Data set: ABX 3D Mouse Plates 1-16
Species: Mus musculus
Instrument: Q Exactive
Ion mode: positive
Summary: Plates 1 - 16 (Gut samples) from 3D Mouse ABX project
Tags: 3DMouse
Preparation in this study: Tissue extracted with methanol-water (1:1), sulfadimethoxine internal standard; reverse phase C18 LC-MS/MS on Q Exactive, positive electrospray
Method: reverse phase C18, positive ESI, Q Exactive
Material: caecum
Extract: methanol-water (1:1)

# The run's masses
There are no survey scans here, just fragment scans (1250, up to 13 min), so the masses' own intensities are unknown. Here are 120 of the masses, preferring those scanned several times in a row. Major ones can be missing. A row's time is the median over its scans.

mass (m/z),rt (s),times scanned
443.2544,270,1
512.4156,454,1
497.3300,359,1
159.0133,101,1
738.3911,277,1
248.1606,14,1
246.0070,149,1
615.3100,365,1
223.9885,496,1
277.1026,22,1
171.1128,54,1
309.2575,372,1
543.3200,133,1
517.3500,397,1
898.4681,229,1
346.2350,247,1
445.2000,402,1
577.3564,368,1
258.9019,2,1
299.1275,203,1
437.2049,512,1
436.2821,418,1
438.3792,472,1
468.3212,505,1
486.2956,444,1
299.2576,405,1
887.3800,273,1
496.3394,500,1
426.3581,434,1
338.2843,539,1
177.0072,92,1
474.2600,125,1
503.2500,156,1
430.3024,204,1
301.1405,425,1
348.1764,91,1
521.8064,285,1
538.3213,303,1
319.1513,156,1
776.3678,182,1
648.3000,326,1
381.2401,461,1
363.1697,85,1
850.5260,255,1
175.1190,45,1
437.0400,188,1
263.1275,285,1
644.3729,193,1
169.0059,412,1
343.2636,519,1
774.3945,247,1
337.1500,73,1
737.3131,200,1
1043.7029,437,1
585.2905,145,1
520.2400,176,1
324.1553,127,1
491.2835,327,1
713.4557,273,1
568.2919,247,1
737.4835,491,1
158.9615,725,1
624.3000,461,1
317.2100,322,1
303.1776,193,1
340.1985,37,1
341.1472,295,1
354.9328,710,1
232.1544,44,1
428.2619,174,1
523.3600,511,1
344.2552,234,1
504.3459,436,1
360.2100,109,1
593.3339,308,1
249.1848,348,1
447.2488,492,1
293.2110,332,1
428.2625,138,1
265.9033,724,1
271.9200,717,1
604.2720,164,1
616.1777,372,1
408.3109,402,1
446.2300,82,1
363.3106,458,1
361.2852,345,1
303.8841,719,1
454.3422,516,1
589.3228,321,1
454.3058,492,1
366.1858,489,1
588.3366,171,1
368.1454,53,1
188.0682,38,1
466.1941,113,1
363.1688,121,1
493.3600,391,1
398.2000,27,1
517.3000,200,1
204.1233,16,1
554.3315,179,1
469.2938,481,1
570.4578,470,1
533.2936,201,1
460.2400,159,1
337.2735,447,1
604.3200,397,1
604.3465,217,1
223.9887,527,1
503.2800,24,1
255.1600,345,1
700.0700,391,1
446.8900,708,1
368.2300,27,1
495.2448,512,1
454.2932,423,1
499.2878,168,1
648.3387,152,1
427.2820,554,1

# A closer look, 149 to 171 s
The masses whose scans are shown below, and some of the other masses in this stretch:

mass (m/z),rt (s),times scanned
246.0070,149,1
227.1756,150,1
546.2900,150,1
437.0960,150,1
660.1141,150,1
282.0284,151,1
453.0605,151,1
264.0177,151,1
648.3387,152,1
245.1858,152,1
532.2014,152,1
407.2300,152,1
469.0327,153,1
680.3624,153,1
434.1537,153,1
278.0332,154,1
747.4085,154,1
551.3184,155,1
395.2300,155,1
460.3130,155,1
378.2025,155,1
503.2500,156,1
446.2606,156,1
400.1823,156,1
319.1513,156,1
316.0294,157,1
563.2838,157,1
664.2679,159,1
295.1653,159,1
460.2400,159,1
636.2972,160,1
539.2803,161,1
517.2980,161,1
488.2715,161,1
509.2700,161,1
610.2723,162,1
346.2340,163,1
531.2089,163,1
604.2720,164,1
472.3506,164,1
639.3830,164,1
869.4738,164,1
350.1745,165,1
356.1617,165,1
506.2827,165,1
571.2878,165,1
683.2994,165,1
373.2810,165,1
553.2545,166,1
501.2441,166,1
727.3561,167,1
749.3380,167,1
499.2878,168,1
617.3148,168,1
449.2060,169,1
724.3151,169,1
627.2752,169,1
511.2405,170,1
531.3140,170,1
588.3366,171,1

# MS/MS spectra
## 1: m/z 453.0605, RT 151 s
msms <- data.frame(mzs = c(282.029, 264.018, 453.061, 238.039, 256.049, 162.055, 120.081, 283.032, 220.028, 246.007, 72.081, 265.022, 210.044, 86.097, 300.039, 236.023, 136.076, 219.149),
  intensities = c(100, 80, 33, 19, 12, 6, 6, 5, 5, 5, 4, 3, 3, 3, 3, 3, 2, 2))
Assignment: Fragments with one fitting formula: 120.081 C8H10N+. Tentative formulas, best first: C18H17N2O10S+ 0.15. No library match.

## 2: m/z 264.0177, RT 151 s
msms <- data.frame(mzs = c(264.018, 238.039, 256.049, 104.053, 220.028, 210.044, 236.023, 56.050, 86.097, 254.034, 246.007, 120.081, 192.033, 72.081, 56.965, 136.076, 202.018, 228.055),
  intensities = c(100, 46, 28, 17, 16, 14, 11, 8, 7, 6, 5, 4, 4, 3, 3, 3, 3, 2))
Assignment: Mass differences fit H2O to 246.007, CO to 236.023, CO2 to 220.028. Fragments with one fitting formula: 56.050 C3H6N+. No formula scored well. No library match.

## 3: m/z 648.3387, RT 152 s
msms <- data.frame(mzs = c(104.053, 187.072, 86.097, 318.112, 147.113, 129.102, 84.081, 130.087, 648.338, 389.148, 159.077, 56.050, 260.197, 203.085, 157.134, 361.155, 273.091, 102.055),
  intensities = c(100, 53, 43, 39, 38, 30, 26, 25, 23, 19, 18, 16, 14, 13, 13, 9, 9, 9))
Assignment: Best ion formula, uncertain: C27H50N7O9S+. (p = 0.65).
Fragment ions:
  648.338 = C27H50N7O9S+ (precursor)
  361.155 = C14H25N4O5S+
  260.197 = C12H26N3O3+
  187.072 = C7H11N2O4+
  159.077 = C6H11N2O3+
  157.134 = C8H17N2O+
  147.113 = C6H15N2O2+
  130.087 = C6H12NO2+
  104.053 = C4H10NS+
  102.055 = C4H8NO2+
  86.097 = C5H12N+
  84.081 = C5H10N+
  56.050 = C3H6N+

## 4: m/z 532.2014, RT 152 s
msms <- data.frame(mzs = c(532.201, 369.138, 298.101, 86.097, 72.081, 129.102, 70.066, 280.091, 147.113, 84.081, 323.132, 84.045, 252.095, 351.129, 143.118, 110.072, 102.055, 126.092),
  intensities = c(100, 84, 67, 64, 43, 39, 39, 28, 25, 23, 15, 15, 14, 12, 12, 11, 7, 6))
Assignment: Fragments with one fitting formula: 147.113 C6H15N2O2+, 143.118 C7H15N2O+, 126.092 C7H12NO+, 110.072 C5H8N3+, 102.055 C4H8NO2+, 86.097 C5H12N+, 84.081 C5H10N+, 84.045 C4H6NO+, 72.081 C4H10N+, 70.066 C4H8N+. No formula scored well. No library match.

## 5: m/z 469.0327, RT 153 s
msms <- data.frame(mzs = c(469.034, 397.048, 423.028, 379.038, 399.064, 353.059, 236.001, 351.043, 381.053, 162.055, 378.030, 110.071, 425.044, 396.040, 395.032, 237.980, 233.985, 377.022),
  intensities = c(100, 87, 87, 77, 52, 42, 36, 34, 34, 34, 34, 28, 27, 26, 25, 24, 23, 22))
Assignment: Mass differences fit CO2 to 425.044, CH2O2 to 423.028, C2H2O3 to 395.032. Fragments with one fitting formula: 110.071 C5H8N3+. No formula scored well. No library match.

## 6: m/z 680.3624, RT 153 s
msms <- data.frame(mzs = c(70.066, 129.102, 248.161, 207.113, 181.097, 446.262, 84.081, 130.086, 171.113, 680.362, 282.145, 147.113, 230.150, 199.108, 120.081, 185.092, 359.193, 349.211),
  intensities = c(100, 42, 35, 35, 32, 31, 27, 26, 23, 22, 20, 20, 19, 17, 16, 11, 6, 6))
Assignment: Likely formula C31H49N7O10 ([M+H]+, ion C31H50N7O10+). (p = 0.96). Class: Polypeptides.
Chance of each structure for C31H49N7O10 [M+H]+:
  0.19 CC(O)C(NC(=O)C(NC(=O)C1CCCN1C(=O)C(Cc1ccccc1)NC(=O)C(N)CO)C(C)O)C(=O)NC(CCCCN)C(=O)O (in silico)
  0.81 something else
Fragment ions:
  680.362 = C31H50N7O10+ (precursor)
  446.262 = C19H36N5O7+
  282.145 = C13H20N3O4+
  248.161 = C10H22N3O4+
  230.150 = C10H20N3O3+
  207.113 = C11H15N2O2+
  199.108 = C9H15N2O3+
  185.092 = C8H13N2O3+
  181.097 = C9H13N2O2+
  171.113 = C8H15N2O2+
  147.113 = C6H15N2O2+
  130.086 = C6H12NO2+
  120.081 = C8H10N+
  84.081 = C5H10N+
  70.066 = C4H8N+

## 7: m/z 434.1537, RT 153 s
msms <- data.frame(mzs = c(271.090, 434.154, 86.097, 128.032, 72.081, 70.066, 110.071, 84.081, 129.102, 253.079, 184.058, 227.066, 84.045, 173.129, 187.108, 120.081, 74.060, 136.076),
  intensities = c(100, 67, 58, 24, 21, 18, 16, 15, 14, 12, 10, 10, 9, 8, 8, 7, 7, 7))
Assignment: Best ion formula, uncertain: C18H25N3NaO8+. (p = 0.65).
Fragment ions:
  434.154 = C18H25N3NaO8+ (precursor)
  271.090 = C9H16N2NaO6+ (C9H9NO2 lost)
  253.079 = C9H14N2NaO5+ (C9H11NO3 lost)
  227.066 = C9H11N2O5+
  187.108 = C8H15N2O3+
  184.058 = C6H11NNaO4+
  173.129 = C8H17N2O2+
  136.076 = C8H10NO+
  128.032 = C3H7NNaO3+
  120.081 = C8H10N+
  110.071 = C5H8N3+
  86.097 = C5H12N+
  84.081 = C5H10N+
  84.045 = C4H6NO+
  74.060 = C3H8NO+
  72.081 = C4H10N+
  70.066 = C4H8N+

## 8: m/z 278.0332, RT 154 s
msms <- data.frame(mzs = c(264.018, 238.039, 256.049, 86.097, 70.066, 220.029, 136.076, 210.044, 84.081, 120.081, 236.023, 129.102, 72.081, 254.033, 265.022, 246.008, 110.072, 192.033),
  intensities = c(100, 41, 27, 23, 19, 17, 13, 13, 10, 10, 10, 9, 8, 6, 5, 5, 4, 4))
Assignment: Fragments with one fitting formula: 136.076 C8H10NO+, 120.081 C8H10N+, 84.081 C5H10N+, 72.081 C4H10N+, 70.066 C4H8N+. Tentative formulas, best first: C9H12NO7S+ 0.25. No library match.

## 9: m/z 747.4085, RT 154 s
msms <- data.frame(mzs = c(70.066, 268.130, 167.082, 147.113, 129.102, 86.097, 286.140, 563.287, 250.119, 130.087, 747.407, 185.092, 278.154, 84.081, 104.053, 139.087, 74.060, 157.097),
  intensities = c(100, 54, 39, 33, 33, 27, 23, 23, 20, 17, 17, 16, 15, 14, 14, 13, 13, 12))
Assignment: Likely formula C32H58N8O10S ([M+H]+, ion C32H59N8O10S+). (p = 0.87). Class: Polypeptides.
Fragment ions:
  747.407 = C32H59N8O10S+ (precursor)
  286.140 = C12H20N3O5+
  268.130 = C12H18N3O4+
  250.119 = C12H16N3O3+
  157.097 = C7H13N2O2+
  147.113 = C6H15N2O2+
  139.087 = C7H11N2O+
  130.087 = C6H12NO2+
  104.053 = C4H10NS+
  86.097 = C5H12N+
  84.081 = C5H10N+
  74.060 = C3H8NO+
  70.066 = C4H8N+

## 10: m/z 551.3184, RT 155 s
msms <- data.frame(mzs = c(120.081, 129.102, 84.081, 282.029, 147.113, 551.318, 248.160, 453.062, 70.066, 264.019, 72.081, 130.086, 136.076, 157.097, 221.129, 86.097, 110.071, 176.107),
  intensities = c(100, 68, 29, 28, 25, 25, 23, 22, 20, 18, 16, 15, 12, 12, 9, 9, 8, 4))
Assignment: Likely formula C26H42N6O7 ([M+H]+, ion C26H43N6O7+). (p = 0.88). Class: Polypeptides.
Chance of each structure for C26H42N6O7 [M+H]+:
  0.20 CC(C)C(NC(=O)CN)C(=O)NC(Cc1ccccc1)C(=O)NC(C(=O)NC(CCCCN)C(=O)O)C(C)O (in silico)
  0.80 something else
Fragment ions:
  551.318 = C26H43N6O7+ (precursor)
  248.160 = C10H22N3O4+
  221.129 = C12H17N2O2+
  176.107 = C11H14NO+
  157.097 = C7H13N2O2+
  147.113 = C6H15N2O2+
  136.076 = C8H10NO+
  130.086 = C6H12NO2+
  120.081 = C8H10N+
  110.071 = C5H8N3+
  86.097 = C5H12N+
  84.081 = C5H10N+
  72.081 = C4H10N+
  70.066 = C4H8N+

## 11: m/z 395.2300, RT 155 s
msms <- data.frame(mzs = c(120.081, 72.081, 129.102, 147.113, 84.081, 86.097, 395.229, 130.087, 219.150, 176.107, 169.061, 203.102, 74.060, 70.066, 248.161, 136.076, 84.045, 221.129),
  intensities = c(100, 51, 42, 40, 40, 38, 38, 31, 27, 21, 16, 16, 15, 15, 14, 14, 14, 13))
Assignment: Likely formula C19H30N4O5 ([M+H]+, ion C19H31N4O5+). (p = 0.89). Class: Polypeptides.
Chance of each structure for C19H30N4O5 [M+H]+:
  0.11 FTK, CC(O)C(NC(=O)C(N)Cc1ccccc1)C(=O)NC(CCCCN)C(=O)O
  0.05 threonylphenylalanyllysine, CC(O)C(N)C(=O)NC(Cc1ccccc1)C(=O)NC(CCCCN)C(=O)O
  0.84 something else
Fragment ions:
  395.229 = C19H31N4O5+ (precursor)
  248.161 = C10H22N3O4+ (C9H9NO lost)
  221.129 = C12H17N2O2+ (C7H14N2O3 lost)
  219.150 = C13H19N2O+ (C6H12N2O4 lost)
  203.102 = C8H15N2O4+ (C11H16N2O lost)
  176.107 = C11H14NO+
  169.061 = C7H9N2O3+
  147.113 = C6H15N2O2+
  136.076 = C8H10NO+
  130.087 = C6H12NO2+
  120.081 = C8H10N+
  86.097 = C5H12N+
  84.081 = C5H10N+
  84.045 = C4H6NO+
  74.060 = C3H8NO+
  72.081 = C4H10N+
  70.066 = C4H8N+

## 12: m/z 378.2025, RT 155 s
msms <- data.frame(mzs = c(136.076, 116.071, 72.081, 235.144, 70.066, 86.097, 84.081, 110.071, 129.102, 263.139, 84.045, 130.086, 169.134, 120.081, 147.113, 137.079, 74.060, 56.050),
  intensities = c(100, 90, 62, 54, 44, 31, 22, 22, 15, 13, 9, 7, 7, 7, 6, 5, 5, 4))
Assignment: [M+H]+ of C19H27N3O5; a weak lead is Val-Tyr-Pro, CC(C)C(N)C(=O)NC(Cc1ccc(O)cc1)C(=O)N1CCCC1C(=O)O or something close to it. (p = 0.52). Class: Carboxylic acids and derivatives.
Chance of each structure for C19H27N3O5 [M+H]+:
  0.25 Val-Tyr-Pro, CC(C)C(N)C(=O)NC(Cc1ccc(O)cc1)C(=O)N1CCCC1C(=O)O
  0.21 Tyr-Val-Pro, CC(C)C(NC(=O)C(N)Cc1ccc(O)cc1)C(=O)N1CCCC1C(=O)O
  0.54 something else
Fragment ions:
  263.139 = C14H19N2O3+ (C5H9NO2 lost)
  235.144 = C13H19N2O2+ (C6H9NO3 lost)
  169.134 = C9H17N2O+
  147.113 = C6H15N2O2+
  136.076 = C8H10NO+
  130.086 = C6H12NO2+
  120.081 = C8H10N+
  116.071 = C5H10NO2+
  110.071 = C5H8N3+
  86.097 = C5H12N+
  84.081 = C5H10N+
  84.045 = C4H6NO+
  74.060 = C3H8NO+
  72.081 = C4H10N+
  70.066 = C4H8N+
  56.050 = C3H6N+

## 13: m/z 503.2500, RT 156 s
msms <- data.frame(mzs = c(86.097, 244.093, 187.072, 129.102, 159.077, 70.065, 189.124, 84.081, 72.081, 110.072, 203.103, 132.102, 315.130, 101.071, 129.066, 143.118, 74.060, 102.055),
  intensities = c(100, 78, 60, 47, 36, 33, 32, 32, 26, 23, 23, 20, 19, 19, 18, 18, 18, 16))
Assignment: Fragments with one fitting formula: 159.077 C6H11N2O3+, 143.118 C7H15N2O+, 132.102 C6H14NO2+, 129.066 C5H9N2O2+, 110.072 C5H8N3+, 102.055 C4H8NO2+, 101.071 C4H9N2O+, 86.097 C5H12N+, 84.081 C5H10N+, 74.060 C3H8NO+, 72.081 C4H10N+, 70.065 C4H8N+. Tentative formulas, best first: C25H35N4O7+ 0.34. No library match.

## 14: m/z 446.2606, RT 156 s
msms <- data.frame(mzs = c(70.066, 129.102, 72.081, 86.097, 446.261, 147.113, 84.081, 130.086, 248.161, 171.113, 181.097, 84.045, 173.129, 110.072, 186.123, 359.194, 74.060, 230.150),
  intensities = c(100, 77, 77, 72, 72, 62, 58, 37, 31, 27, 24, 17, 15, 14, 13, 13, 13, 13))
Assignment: Likely formula C19H35N5O7 ([M+H]+, ion C19H36N5O7+). (p = 0.86). Class: Polypeptides. This scan alone may not settle the call.
Fragment ions:
  446.261 = C19H36N5O7+ (precursor)
  359.194 = C15H27N4O6+ (C4H9NO lost)
  248.161 = C10H22N3O4+ (C9H14N2O3 lost)
  230.150 = C10H20N3O3+
  186.123 = C8H16N3O2+
  181.097 = C9H13N2O2+
  173.129 = C8H17N2O2+
  171.113 = C8H15N2O2+
  147.113 = C6H15N2O2+
  130.086 = C6H12NO2+
  110.072 = C5H8N3+
  86.097 = C5H12N+
  84.081 = C5H10N+
  84.045 = C4H6NO+
  74.060 = C3H8NO+
  72.081 = C4H10N+
  70.066 = C4H8N+

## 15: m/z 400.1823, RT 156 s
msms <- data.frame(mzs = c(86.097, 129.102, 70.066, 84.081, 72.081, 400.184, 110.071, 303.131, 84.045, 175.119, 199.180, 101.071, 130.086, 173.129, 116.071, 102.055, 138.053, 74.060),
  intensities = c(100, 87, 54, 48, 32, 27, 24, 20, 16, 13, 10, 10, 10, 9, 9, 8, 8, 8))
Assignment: Fragments with one fitting formula: 173.129 C8H17N2O2+, 130.086 C6H12NO2+, 116.071 C5H10NO2+, 110.071 C5H8N3+, 102.055 C4H8NO2+, 101.071 C4H9N2O+, 86.097 C5H12N+, 84.081 C5H10N+, 84.045 C4H6NO+, 74.060 C3H8NO+, 72.081 C4H10N+, 70.066 C4H8N+. Tentative formulas, best first: C16H26N5O7+ 0.13. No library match.

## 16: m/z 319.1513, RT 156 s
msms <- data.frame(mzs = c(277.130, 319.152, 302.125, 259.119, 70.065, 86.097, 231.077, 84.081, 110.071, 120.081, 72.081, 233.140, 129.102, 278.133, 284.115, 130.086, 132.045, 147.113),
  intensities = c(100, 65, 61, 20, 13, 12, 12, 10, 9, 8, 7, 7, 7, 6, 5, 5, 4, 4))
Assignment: Formula C14H18N6O3 ([M+H]+), rings plus double bonds: 9. No structure assigned.
Fragment ions:
  319.152 = C14H19N6O3+ (precursor)
  302.125 = C14H16N5O3+ (NH3 lost)
  284.115 = C14H14N5O2+ (H2O + NH3 lost)
  277.130 = C13H17N4O3+ (CH2N2 lost)
  259.119 = C13H15N4O2+ (CH4N2O lost)
  233.140 = C12H17N4O+ (C2H2N2O2 lost)
  231.077 = C12H11N2O3+ (C2H8N4 lost)
  132.045 = C8H6NO+ (C6H13N5O2 lost)
  130.086 = C6H12NO2+ (C8H7N5O lost)
  120.081 = C8H10N+ (C6H9N5O3 lost)
  110.071 = C5H8N3+
  86.097 = C5H12N+
  84.081 = C5H10N+
  72.081 = C4H10N+
  70.065 = C4H8N+

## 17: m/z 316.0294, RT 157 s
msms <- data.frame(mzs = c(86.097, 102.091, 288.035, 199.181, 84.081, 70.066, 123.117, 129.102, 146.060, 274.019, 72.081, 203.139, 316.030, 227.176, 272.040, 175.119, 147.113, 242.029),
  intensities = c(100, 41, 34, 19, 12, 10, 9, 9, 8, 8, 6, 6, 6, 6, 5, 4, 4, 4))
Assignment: Mass differences fit CO to 288.035. Fragments with one fitting formula: 102.091 C5H12NO+, 86.097 C5H12N+, 84.081 C5H10N+, 72.081 C4H10N+, 70.066 C4H8N+. Tentative formulas, best first: C11H15BrN3O3+ 0.41. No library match.

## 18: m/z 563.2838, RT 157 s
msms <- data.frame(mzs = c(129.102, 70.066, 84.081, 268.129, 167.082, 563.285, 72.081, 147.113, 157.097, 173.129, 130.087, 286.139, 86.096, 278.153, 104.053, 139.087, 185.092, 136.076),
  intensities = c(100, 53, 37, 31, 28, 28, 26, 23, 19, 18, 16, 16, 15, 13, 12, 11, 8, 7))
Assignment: Fragments with one fitting formula: 173.129 C8H17N2O2+, 167.082 C8H11N2O2+, 157.097 C7H13N2O2+, 147.113 C6H15N2O2+, 139.087 C7H11N2O+, 136.076 C8H10NO+, 130.087 C6H12NO2+, 86.096 C5H12N+, 84.081 C5H10N+, 72.081 C4H10N+, 70.066 C4H8N+. No formula scored well. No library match.

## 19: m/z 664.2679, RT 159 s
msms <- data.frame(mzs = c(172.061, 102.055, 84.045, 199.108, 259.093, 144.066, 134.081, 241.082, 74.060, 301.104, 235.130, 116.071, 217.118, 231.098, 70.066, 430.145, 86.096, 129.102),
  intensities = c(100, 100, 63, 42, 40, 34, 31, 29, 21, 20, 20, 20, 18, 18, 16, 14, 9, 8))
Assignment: Likely formula C26H41N5O15 ([M+H]+, ion C26H42N5O15+). (p = 0.94). Class: Carboxylic acids and derivatives.
Chance of each structure for C26H41N5O15 [M+H]+:
  0.12 COC(=O)C(NC(=O)C(NC(=O)C(CCC(=O)O)NC(=O)C(CCC(=O)O)NC(=O)C(CCC(=O)O)NC(C)=O)C(C)O)C(C)O (in silico)
  0.88 something else
Fragment ions:
  301.104 = C12H17N2O7+
  259.093 = C10H15N2O6+
  241.082 = C10H13N2O5+
  235.130 = C9H19N2O5+
  231.098 = C9H15N2O5+
  217.118 = C9H17N2O4+
  199.108 = C9H15N2O3+
  172.061 = C7H10NO4+
  144.066 = C6H10NO3+
  134.081 = C5H12NO3+
  116.071 = C5H10NO2+
  102.055 = C4H8NO2+
  86.096 = C5H12N+
  84.045 = C4H6NO+
  74.060 = C3H8NO+
  70.066 = C4H8N+

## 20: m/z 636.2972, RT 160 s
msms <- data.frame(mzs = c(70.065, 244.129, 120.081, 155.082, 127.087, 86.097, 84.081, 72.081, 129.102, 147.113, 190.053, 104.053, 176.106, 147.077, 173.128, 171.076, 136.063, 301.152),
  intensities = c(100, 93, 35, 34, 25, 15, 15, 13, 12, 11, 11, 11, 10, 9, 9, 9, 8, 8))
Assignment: Best ion formula, uncertain: C28H42N7O10+. This scan alone may not settle the call. (p = 0.75).
Fragment ions:
  301.152 = C12H21N4O5+
  244.129 = C10H18N3O4+
  176.106 = C9H12N4+•
  171.076 = C7H11N2O3+
  155.082 = C7H11N2O2+
  147.113 = C6H15N2O2+
  147.077 = C5H11N2O3+
  136.063 = C5H6N5+
  127.087 = C6H11N2O+
  120.081 = C8H10N+
  86.097 = C5H12N+
  84.081 = C5H10N+
  72.081 = C4H10N+
  70.065 = C4H8N+

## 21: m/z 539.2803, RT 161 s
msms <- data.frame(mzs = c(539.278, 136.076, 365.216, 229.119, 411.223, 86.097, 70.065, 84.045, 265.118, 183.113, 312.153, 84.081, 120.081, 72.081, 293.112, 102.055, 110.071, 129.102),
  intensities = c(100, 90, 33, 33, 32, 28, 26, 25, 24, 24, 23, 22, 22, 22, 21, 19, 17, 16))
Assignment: Best ion formula, uncertain: C22H40N6NaO8+. (p = 0.71). Class: Carboxylic acids and derivatives. Another ion of the same compound would help confirm this.
Fragment ions:
  539.278 = C22H40N6NaO8+ (precursor)
  411.223 = C17H32N4NaO6+ (C5H8N2O2 lost)
  183.113 = C9H15N2O2+
  136.076 = C8H10NO+
  120.081 = C8H10N+
  110.071 = C5H8N3+
  102.055 = C4H8NO2+
  86.097 = C5H12N+
  84.081 = C5H10N+
  84.045 = C4H6NO+
  72.081 = C4H10N+
  70.065 = C4H8N+

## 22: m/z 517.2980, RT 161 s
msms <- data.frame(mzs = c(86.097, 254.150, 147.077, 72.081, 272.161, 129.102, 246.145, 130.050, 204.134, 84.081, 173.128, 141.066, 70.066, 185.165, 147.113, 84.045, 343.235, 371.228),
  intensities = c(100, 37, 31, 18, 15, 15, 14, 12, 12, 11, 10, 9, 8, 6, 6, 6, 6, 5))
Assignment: Best ion formula, uncertain: C22H41N6O8+. (p = 0.73). Class: Carboxylic acids and derivatives.
Fragment ions:
  371.228 = C17H31N4O5+ (C5H10N2O3 lost)
  343.235 = C16H31N4O4+ (C6H10N2O4 lost)
  272.161 = C12H22N3O4+
  254.150 = C12H20N3O3+
  246.145 = C10H20N3O4+
  204.134 = C8H18N3O3+
  185.165 = C10H21N2O+
  173.128 = C8H17N2O2+
  147.113 = C6H15N2O2+
  147.077 = C5H11N2O3+
  141.066 = C6H9N2O2+
  130.050 = C5H8NO3+
  86.097 = C5H12N+
  84.081 = C5H10N+
  84.045 = C4H6NO+
  72.081 = C4H10N+
  70.066 = C4H8N+

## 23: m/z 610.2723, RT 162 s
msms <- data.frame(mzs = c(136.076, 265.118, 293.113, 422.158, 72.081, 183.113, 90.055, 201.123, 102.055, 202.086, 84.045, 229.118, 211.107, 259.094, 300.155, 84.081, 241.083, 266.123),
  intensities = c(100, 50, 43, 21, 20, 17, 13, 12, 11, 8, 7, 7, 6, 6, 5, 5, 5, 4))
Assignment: Likely formula C27H39N5O11 ([M+H]+, ion C27H40N5O11+). (p = 0.79).
Fragment ions:
  300.155 = C13H22N3O5+
  293.113 = C14H17N2O5+
  265.118 = C13H17N2O4+
  259.094 = C10H15N2O6+
  241.083 = C10H13N2O5+
  229.118 = C10H17N2O4+
  202.086 = C12H12NO2+
  201.123 = C9H17N2O3+
  183.113 = C9H15N2O2+
  136.076 = C8H10NO+
  102.055 = C4H8NO2+
  90.055 = C3H8NO2+
  84.081 = C5H10N+
  84.045 = C4H6NO+
  72.081 = C4H10N+

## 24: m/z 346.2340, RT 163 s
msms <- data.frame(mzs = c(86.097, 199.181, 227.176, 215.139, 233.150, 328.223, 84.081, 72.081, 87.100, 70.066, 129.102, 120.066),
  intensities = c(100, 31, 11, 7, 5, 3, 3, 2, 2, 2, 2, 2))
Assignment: [M+H]+ of C16H31N3O5; a weak lead is Leu-Leu-Thr, CC(C)CC(N)C(=O)NC(CC(C)C)C(=O)NC(C(=O)O)C(C)O or something close to it. (p = 0.51). Class: Polypeptides.
Fragment ions:
  233.150 = C10H21N2O4+ (C6H11NO lost)
  227.176 = C12H23N2O2+ (C4H9NO3 lost)
  215.139 = C10H19N2O3+ (C6H13NO2 lost)
  199.181 = C11H23N2O+ (C5H9NO4 lost)
  86.097 = C5H12N+

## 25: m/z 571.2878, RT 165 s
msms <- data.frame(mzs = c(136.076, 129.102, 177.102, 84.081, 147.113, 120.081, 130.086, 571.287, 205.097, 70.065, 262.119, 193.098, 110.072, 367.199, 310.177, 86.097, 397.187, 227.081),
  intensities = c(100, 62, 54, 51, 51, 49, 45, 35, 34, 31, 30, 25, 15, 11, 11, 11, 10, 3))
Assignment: Likely formula C28H38N6O7 ([M+H]+, ion C28H39N6O7+). (p = 0.99). Class: Polypeptides.
Chance of each structure for C28H38N6O7 [M+H]+:
  0.22 NCCCCC(NC(=O)C(Cc1ccc(O)cc1)NC(=O)CNC(=O)C(Cc1ccccc1)NC(=O)CN)C(=O)O (in silico)
  0.03 NCCCCC(NC(=O)C(Cc1ccccc1)NC(=O)CNC(=O)CNC(=O)C(N)Cc1ccc(O)cc1)C(=O)O
  0.75 something else
Fragment ions:
  571.287 = C28H39N6O7+ (precursor)
  397.187 = C21H25N4O4+ (C7H14N2O3 lost)
  367.199 = C17H27N4O5+
  310.177 = C15H24N3O4+
  262.119 = C13H16N3O3+
  205.097 = C11H13N2O2+
  193.098 = C10H13N2O2+
  177.102 = C10H13N2O+
  147.113 = C6H15N2O2+
  136.076 = C8H10NO+
  130.086 = C6H12NO2+
  120.081 = C8H10N+
  110.072 = C5H8N3+
  86.097 = C5H12N+
  84.081 = C5H10N+
  70.065 = C4H8N+

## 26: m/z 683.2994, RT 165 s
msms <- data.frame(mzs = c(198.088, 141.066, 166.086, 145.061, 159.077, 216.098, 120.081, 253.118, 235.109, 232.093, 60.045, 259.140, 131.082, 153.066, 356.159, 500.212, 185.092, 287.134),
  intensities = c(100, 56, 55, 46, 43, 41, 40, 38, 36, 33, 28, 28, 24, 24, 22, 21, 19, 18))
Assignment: Likely formula C28H42N8O12 ([M+H]+, ion C28H43N8O12+). (p = 0.90). Class: Polypeptides.
Fragment ions:
  287.134 = C10H23O9+
  259.140 = C10H19N4O4+
  235.109 = C12H15N2O3+
  232.093 = C8H14N3O5+
  216.098 = C8H14N3O4+
  198.088 = C8H12N3O3+
  185.092 = C8H13N2O3+
  166.086 = C9H12NO2+
  159.077 = C6H11N2O3+
  153.066 = C7H9N2O2+
  145.061 = C5H9N2O3+
  141.066 = C6H9N2O2+
  131.082 = C5H11N2O2+
  120.081 = C8H10N+
  60.045 = C2H6NO+

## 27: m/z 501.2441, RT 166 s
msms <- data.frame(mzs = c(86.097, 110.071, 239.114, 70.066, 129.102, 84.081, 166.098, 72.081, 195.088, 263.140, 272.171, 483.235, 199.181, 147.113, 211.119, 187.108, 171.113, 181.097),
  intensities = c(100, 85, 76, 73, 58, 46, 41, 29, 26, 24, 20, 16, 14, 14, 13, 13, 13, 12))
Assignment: Likely formula C24H32N6O6 ([M+H]+, ion C24H33N6O6+). (p = 0.96). Class: Polypeptides.
Chance of each structure for C24H32N6O6 [M+H]+:
  0.21 CC(O)C(NC(=O)C(N)Cc1cnc[nH]1)C(=O)N1CCCC1C(=O)NC(Cc1ccccc1)C(=O)O (in silico)
  0.79 something else
Fragment ions:
  483.235 = C24H31N6O5+ (H2O lost)
  263.140 = C14H19N2O3+
  239.114 = C10H15N4O3+
  211.119 = C9H15N4O2+
  199.181 = C11H23N2O+
  195.088 = C8H11N4O2+
  187.108 = C8H15N2O3+
  181.097 = C9H13N2O2+
  171.113 = C8H15N2O2+
  166.098 = C8H12N3O+
  147.113 = C6H15N2O2+
  110.071 = C5H8N3+
  86.097 = C5H12N+
  84.081 = C5H10N+
  72.081 = C4H10N+
  70.066 = C4H8N+

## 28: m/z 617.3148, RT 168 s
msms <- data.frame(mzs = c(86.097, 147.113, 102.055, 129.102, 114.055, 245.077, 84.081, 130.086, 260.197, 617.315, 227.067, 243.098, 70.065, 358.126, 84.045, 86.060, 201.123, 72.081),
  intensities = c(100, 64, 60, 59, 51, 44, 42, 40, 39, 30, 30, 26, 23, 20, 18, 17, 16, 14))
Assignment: Likely formula C26H44N6O11 ([M+H]+, ion C26H45N6O11+). (p = 0.92). Class: Polypeptides.
Chance of each structure for C26H44N6O11 [M+H]+:
  0.17 CCC(C)C(NC(=O)C(CC(=O)O)NC(=O)C(CCC(=O)O)NC(=O)C(C)NC(C)=O)C(=O)NC(CCCCN)C(=O)O (in silico)
  0.83 something else
Fragment ions:
  617.315 = C26H45N6O11+ (precursor)
  358.126 = C14H20N3O8+
  260.197 = C12H26N3O3+
  245.077 = C9H13N2O6+
  243.098 = C10H15N2O5+
  227.067 = C9H11N2O5+
  201.123 = C9H17N2O3+
  147.113 = C6H15N2O2+
  130.086 = C6H12NO2+
  114.055 = C5H8NO2+
  102.055 = C4H8NO2+
  86.097 = C5H12N+
  86.060 = C4H8NO+
  84.081 = C5H10N+
  84.045 = C4H6NO+
  72.081 = C4H10N+
  70.065 = C4H8N+

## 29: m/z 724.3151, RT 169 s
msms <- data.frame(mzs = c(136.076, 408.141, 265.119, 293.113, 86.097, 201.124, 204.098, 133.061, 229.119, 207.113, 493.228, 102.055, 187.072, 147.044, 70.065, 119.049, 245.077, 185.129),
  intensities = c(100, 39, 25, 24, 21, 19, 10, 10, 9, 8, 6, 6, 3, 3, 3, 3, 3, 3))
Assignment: Likely formula C31H45N7O13 ([M+H]+, ion C31H46N7O13+). (p = 0.95).
Fragment ions:
  493.228 = C22H37O12+
  408.141 = C18H22N3O8+
  265.119 = C13H17N2O4+
  229.119 = C10H17N2O4+
  207.113 = C11H15N2O2+
  204.098 = C7H14N3O4+
  201.124 = C9H17N2O3+
  136.076 = C8H10NO+
  133.061 = C4H9N2O3+
  102.055 = C4H8NO2+
  86.097 = C5H12N+

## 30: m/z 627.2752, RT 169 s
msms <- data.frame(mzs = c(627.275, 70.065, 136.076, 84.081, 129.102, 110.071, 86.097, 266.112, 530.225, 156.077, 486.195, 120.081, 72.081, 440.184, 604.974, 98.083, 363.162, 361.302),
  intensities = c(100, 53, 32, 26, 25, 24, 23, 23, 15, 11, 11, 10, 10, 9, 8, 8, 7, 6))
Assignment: Likely formula C28H40N6O9 ([M+Na]+, ion C28H40N6NaO9+). (p = 0.93). Class: Polypeptides. Another ion of the same compound would help confirm this.
Fragment ions:
  627.275 = C28H40N6NaO9+ (precursor)
  530.225 = C25H32N5O8+ (C3H8NNaO lost)
  486.195 = C21H29N5NaO7+ (C7H11NO2 lost)
  156.077 = C6H10N3O2+
  136.076 = C8H10NO+
  120.081 = C8H10N+
  110.071 = C5H8N3+
  86.097 = C5H12N+
  84.081 = C5H10N+
  72.081 = C4H10N+
  70.065 = C4H8N+

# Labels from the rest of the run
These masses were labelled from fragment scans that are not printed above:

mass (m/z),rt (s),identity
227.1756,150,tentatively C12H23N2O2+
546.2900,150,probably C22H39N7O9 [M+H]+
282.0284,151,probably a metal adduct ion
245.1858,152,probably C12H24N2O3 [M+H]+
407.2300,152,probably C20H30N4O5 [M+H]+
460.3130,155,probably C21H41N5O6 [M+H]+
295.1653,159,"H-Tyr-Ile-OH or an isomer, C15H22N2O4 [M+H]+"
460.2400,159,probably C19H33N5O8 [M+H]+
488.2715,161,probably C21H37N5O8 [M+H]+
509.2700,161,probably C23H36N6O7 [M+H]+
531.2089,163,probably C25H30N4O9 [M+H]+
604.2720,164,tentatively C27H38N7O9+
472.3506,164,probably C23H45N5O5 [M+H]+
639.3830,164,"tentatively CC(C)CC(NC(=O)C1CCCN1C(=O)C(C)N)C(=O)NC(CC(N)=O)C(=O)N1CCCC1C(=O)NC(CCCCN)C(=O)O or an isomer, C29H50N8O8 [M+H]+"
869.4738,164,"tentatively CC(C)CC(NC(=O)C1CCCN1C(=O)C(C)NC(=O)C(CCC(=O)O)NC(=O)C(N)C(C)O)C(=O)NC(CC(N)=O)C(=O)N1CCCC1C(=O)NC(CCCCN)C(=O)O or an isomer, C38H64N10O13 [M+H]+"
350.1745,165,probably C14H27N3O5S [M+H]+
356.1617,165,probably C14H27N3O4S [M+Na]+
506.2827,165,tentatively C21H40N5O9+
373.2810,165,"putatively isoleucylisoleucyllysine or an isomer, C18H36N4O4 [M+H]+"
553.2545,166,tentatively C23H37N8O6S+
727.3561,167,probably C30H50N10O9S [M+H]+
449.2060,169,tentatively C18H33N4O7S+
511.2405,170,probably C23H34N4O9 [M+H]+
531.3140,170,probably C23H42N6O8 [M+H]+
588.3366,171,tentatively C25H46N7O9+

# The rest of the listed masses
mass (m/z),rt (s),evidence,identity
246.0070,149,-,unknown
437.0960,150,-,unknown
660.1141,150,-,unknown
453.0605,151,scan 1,unknown
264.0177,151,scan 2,unknown
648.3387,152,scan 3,tentatively C27H50N7O9S+
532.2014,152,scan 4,unknown
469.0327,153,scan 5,unknown
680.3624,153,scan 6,probably C31H49N7O10 [M+H]+
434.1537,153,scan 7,tentatively C18H25N3NaO8+
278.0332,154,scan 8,unknown
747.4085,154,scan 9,probably C32H58N8O10S [M+H]+
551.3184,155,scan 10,probably C26H42N6O7 [M+H]+
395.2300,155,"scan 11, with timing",probably [M+NH4]+ of the molecule that gives 378.2025 (tentatively Val-Tyr-Pro or an isomer)
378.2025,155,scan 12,"tentatively Val-Tyr-Pro or an isomer, C19H27N3O5 [M+H]+"
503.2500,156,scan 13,unknown
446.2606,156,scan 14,probably C19H35N5O7 [M+H]+
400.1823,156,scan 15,unknown
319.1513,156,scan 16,probably C14H18N6O3 [M+H]+
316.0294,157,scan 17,unknown
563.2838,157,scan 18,unknown
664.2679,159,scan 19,probably C26H41N5O15 [M+H]+
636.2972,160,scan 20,tentatively C28H42N7O10+
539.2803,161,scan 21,tentatively C22H40N6NaO8+
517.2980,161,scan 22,tentatively C22H41N6O8+
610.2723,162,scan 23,probably C27H39N5O11 [M+H]+
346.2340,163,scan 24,"tentatively Leu-Leu-Thr or an isomer, C16H31N3O5 [M+H]+"
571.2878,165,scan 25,probably C28H38N6O7 [M+H]+
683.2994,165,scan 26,probably C28H42N8O12 [M+H]+
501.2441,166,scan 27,probably C24H32N6O6 [M+H]+
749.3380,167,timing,probably [M+Na]+ of the molecule that gives 727.3561 (C30H50N10O9S)
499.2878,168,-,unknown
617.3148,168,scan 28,probably C26H44N6O11 [M+H]+
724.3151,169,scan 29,probably C31H45N7O13 [M+H]+
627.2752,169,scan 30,probably C28H40N6O9 [M+Na]+

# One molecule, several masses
- At 155 s, 2 masses probably come from one molecule, tentatively Val-Tyr-Pro or an isomer (C19H27N3O5): 378.2025 [M+H]+ and 395.2300 [M+NH4]+.
- At 167 s, 2 masses probably come from one molecule, C30H50N10O9S: 727.3561 [M+H]+ and 749.3380 [M+Na]+.